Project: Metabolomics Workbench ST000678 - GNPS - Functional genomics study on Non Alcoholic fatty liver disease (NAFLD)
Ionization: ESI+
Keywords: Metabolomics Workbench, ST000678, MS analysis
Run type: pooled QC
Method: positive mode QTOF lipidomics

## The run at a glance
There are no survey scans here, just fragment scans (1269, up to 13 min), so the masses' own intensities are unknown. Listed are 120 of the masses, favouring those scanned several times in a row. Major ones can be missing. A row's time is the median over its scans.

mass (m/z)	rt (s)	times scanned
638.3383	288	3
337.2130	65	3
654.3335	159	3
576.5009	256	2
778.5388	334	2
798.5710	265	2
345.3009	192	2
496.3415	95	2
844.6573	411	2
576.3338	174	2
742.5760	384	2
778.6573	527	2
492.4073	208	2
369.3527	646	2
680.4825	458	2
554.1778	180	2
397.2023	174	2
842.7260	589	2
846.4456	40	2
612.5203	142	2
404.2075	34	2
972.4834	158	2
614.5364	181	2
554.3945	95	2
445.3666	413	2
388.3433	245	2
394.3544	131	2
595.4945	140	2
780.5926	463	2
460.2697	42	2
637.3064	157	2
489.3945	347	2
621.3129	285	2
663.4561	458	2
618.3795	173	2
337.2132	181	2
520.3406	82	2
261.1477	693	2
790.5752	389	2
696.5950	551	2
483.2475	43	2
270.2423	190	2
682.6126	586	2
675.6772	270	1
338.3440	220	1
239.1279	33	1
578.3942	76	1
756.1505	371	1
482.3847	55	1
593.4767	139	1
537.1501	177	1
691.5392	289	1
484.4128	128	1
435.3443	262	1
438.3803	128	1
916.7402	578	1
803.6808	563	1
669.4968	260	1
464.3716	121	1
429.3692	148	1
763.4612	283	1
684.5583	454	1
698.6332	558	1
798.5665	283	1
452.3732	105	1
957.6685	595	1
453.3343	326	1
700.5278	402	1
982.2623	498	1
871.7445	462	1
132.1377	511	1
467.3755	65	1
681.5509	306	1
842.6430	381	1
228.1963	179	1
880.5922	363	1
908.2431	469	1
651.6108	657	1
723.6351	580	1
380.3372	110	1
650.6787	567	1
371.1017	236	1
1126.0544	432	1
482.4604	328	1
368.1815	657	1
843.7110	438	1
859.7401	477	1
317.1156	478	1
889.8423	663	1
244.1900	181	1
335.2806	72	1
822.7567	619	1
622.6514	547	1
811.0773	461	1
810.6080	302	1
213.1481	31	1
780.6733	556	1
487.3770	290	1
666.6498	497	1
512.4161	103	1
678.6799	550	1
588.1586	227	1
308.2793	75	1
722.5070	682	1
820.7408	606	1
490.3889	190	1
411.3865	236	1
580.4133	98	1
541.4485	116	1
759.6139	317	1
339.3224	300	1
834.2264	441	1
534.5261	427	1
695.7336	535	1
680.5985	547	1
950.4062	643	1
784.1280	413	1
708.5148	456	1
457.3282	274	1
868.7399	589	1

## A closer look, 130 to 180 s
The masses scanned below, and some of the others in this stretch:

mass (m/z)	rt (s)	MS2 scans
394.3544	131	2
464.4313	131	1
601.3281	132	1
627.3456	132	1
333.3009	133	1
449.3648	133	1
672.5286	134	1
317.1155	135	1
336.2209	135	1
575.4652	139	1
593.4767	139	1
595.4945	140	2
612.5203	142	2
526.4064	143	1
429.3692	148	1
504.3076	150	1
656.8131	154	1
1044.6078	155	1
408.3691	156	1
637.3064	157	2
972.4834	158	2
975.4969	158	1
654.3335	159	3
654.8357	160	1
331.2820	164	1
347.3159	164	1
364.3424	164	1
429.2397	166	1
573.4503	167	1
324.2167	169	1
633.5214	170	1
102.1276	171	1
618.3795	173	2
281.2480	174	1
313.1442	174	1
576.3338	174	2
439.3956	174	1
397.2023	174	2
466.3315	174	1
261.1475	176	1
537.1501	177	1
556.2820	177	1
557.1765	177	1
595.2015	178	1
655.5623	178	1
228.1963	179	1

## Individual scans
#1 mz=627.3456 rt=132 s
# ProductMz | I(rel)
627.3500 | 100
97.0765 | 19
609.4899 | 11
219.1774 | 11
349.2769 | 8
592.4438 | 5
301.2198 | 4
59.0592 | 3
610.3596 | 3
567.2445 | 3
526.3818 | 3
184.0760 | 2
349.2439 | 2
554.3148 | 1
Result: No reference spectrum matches. Formula: undetermined. Fragments with one fitting formula: 97.0765 C5H9N2+, 59.0592 C2H7N2+.

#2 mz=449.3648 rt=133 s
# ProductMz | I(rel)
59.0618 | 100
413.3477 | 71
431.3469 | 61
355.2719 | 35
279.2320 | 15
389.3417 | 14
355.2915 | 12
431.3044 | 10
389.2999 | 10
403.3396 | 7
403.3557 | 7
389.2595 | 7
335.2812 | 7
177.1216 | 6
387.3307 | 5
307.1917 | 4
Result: Tentative composition C28H49O4+.

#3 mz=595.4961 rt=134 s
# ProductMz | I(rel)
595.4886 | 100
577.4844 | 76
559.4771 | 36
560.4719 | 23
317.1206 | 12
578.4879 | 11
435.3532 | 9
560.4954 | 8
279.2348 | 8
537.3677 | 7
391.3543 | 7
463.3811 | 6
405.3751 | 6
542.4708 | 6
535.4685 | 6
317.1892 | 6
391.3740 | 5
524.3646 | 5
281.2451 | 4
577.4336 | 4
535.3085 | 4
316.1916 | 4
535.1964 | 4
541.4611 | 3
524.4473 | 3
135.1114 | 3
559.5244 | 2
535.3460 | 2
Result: Tentative composition C36H67O6+. This ion alone may not settle the call.

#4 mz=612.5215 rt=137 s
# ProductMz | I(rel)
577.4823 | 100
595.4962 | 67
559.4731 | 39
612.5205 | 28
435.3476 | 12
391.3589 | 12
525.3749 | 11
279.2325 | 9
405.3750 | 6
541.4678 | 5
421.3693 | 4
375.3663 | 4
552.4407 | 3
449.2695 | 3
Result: Likely formula C36H66O6 ([M+NH4]+, ion C36H70NO6+).

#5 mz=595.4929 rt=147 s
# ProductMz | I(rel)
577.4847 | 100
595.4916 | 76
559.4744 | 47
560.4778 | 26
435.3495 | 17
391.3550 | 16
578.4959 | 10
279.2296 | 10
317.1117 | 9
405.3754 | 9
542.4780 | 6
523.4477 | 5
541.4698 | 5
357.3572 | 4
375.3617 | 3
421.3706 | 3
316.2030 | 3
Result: Elutes with scan 4, and the two masses fit one molecule, C36H66O6, as [M+NH4]+ there and [M+H]+ here. The ion is then C36H67O6+.

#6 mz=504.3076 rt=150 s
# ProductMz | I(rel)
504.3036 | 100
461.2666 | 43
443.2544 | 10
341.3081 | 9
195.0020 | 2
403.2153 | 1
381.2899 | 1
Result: C23H48NO7P, seen as [M+Na]+: LPE 18:0. Belongs to lysophosphatidylethanolamine.

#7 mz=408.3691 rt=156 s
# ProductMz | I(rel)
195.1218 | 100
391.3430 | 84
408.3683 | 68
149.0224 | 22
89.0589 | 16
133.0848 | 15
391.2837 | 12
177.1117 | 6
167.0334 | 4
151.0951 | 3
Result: Tentatively 2-[2-[2-(2-tetradecoxyethoxy)ethoxy]ethoxy]ethanol, CCCCCCCCCCCCCCOCCOCCOCCOCCO or a related isomer (C22H46O5, [M+NH4]+). Likely class: Organooxygen compounds.

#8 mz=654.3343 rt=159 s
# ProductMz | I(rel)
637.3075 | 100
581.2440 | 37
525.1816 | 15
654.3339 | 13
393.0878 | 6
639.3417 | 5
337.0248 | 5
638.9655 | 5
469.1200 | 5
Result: [M+NH4]+ of C33H50O8P2; best candidate, uncertain: CC(C)(C)c1ccc(OP2(=O)OCC3(CO2)COP(=O)(Oc2ccc(C(C)(C)C)cc2C(C)(C)C)OC3)c(C(C)(C)C)c1.
Ranked candidates for C33H50O8P2 [M+NH4]+:
  CC(C)(C)c1ccc(OP2(=O)OCC3(CO2)COP(=O)(Oc2ccc(C(C)(C)C)cc2C(C)(C)C)OC3)c(C(C)(C)C)c1 0.63
  none of these 0.37

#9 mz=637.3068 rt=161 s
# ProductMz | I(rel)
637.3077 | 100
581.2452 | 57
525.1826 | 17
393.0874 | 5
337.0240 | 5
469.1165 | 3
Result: Elutes with scan 8, and together they fit one molecule, C33H50O8P2, as [M+NH4]+ there and [M+H]+ here. That would make the ion C33H51O8P2+.

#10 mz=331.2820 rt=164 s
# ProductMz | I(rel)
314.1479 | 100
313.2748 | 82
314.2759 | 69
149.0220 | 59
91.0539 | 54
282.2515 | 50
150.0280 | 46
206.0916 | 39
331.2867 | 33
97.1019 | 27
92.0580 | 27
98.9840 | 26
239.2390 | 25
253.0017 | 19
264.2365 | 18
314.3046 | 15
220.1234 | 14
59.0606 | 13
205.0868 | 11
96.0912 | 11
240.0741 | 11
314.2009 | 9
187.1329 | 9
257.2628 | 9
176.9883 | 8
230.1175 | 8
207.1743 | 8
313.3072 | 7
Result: The ion is C19H39O4+.

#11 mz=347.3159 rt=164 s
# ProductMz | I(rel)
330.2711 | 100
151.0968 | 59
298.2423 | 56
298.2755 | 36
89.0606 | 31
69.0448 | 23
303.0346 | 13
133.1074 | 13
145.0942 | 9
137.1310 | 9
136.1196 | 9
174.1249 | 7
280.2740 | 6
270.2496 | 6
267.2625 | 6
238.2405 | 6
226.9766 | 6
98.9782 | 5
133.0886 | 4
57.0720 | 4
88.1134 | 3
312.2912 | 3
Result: The ion is C20H43O4+. This ion alone may not settle the call.

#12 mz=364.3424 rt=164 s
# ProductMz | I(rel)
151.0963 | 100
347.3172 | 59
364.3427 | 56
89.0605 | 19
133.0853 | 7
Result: Assigned ions: 347.3172 C20H43O4+, 151.0963 C6H15O4+. [M+NH4]+ of C20H42O4; probably 2-[2-(2-tetradecoxyethoxy)ethoxy]ethanol, CCCCCCCCCCCCCCOCCOCCOCCO or a near isomer. Likely class: Organooxygen compounds.

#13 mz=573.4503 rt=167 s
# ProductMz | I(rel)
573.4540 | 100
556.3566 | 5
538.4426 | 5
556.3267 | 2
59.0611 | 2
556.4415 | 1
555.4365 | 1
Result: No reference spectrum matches. Formula: undetermined. Neutral losses: H2O to 555.4365. Fragments with one fitting formula: 59.0611 C2H7N2+.

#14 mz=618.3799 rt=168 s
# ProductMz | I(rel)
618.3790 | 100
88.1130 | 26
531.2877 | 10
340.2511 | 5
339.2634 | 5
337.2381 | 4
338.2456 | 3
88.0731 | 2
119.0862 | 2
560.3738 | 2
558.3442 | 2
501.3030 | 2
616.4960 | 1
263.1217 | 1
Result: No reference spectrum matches. Formula: undetermined. Fragments with one fitting formula: 119.0862 C9H11+, 88.1130 C5H14N+.

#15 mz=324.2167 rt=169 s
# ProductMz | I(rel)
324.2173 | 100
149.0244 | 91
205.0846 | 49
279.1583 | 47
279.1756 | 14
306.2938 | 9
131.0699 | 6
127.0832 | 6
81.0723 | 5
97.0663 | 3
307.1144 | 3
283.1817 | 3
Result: The ion is C18H30NO4+. A better scan would help confirm this.

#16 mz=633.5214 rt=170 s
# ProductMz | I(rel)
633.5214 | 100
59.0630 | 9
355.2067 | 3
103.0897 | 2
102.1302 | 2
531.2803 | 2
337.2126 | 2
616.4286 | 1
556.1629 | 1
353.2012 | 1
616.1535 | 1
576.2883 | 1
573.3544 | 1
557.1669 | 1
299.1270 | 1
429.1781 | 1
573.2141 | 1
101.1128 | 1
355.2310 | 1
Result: Tentative composition C38H69N2O5+. This ion alone may not settle the call.

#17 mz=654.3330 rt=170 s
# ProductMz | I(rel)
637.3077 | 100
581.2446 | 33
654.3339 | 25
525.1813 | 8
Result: [M+NH4]+ of C33H50O8P2; best candidate, uncertain: CC(C)(C)c1ccc(OP2(=O)OCC3(CO2)COP(=O)(Oc2ccc(C(C)(C)C)cc2C(C)(C)C)OC3)c(C(C)(C)C)c1. A better scan would help confirm this.
Ranked candidates for C33H50O8P2 [M+NH4]+:
  CC(C)(C)c1ccc(OP2(=O)OCC3(CO2)COP(=O)(Oc2ccc(C(C)(C)C)cc2C(C)(C)C)OC3)c(C(C)(C)C)c1 0.58
  none of these 0.42

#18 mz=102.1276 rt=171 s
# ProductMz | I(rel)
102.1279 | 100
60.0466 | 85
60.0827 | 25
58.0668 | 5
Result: Tentative composition C6H16N+.

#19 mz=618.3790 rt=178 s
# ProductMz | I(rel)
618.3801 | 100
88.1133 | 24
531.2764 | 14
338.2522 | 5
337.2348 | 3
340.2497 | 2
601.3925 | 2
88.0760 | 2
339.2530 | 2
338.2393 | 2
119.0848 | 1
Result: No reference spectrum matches. Formula: undetermined. Fragments with one fitting formula: 119.0848 C9H11+, 88.0760 C4H10NO+.

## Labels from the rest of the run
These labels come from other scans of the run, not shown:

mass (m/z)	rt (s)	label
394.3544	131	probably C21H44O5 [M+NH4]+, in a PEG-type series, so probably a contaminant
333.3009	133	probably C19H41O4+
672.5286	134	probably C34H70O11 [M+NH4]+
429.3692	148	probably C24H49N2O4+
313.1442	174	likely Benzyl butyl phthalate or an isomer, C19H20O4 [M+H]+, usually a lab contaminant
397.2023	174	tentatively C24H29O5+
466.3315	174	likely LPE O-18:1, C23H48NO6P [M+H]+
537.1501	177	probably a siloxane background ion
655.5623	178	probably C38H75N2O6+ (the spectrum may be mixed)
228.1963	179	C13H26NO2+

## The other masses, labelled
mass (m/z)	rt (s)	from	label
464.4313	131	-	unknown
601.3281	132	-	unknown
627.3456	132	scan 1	unknown
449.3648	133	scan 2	tentatively C28H49O4+
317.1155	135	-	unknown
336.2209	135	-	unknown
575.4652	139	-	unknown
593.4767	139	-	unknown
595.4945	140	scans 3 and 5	probably C36H66O6 [M+H]+
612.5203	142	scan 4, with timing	probably [M+NH4]+ of the molecule that gives 595.4945 (C36H66O6)
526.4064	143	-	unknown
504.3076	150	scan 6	putatively LPE 18:0, C23H48NO7P [M+Na]+
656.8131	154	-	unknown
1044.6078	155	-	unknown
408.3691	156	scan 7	tentatively 2-[2-[2-(2-tetradecoxyethoxy)ethoxy]ethoxy]ethanol or an isomer, C22H46O5 [M+NH4]+, usually a lab contaminant
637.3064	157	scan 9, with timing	probably [M+H]+ of the molecule that gives 654.3335 (C33H50O8P2), usually a lab contaminant
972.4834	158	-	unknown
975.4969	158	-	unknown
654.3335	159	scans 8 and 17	tentatively CC(C)(C)c1ccc(OP2(=O)OCC3(CO2)COP(=O)(Oc2ccc(C(C)(C)C)cc2C(C)(C)C)OC3)c(C(C)(C)C)c1, C33H50O8P2 [M+NH4]+, usually a lab contaminant
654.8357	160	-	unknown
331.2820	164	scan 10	probably C19H39O4+
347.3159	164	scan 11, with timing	probably [M+H]+ of the molecule that gives 364.3424 (likely 2-[2-(2-tetradecoxyethoxy)ethoxy]ethanol or an isomer), usually a lab contaminant
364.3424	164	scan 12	likely 2-[2-(2-tetradecoxyethoxy)ethoxy]ethanol or an isomer, C20H42O4 [M+NH4]+, usually a lab contaminant
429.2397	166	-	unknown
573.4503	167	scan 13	unknown
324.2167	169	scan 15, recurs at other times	probably C18H30NO4+ (perhaps background, or a peak's tail)
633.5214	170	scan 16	tentatively C38H69N2O5+
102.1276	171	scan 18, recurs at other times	tentatively C6H16N+ (perhaps background, or a peak's tail)
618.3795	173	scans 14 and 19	unknown
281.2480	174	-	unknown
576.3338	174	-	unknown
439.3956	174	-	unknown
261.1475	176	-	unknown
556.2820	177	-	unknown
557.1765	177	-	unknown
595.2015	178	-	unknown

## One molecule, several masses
- At 140 s, 2 masses probably come from one molecule, C36H66O6: 595.4945 [M+H]+ and 612.5203 [M+NH4]+.
- At 159 s, 2 masses probably come from one molecule, tentatively CC(C)(C)c1ccc(OP2(=O)OCC3(CO2)COP(=O)(Oc2ccc(C(C)(C)C)cc2C(C)(C)C)OC3)c(C(C)(C)C)c1 (C33H50O8P2), usually a lab contaminant: 654.3335 [M+NH4]+ and 637.3064 [M+H]+.
- At 164 s, 2 masses probably come from one molecule, likely 2-[2-(2-tetradecoxyethoxy)ethoxy]ethanol or an isomer (C20H42O4), usually a lab contaminant: 364.3424 [M+NH4]+ and 347.3159 [M+H]+.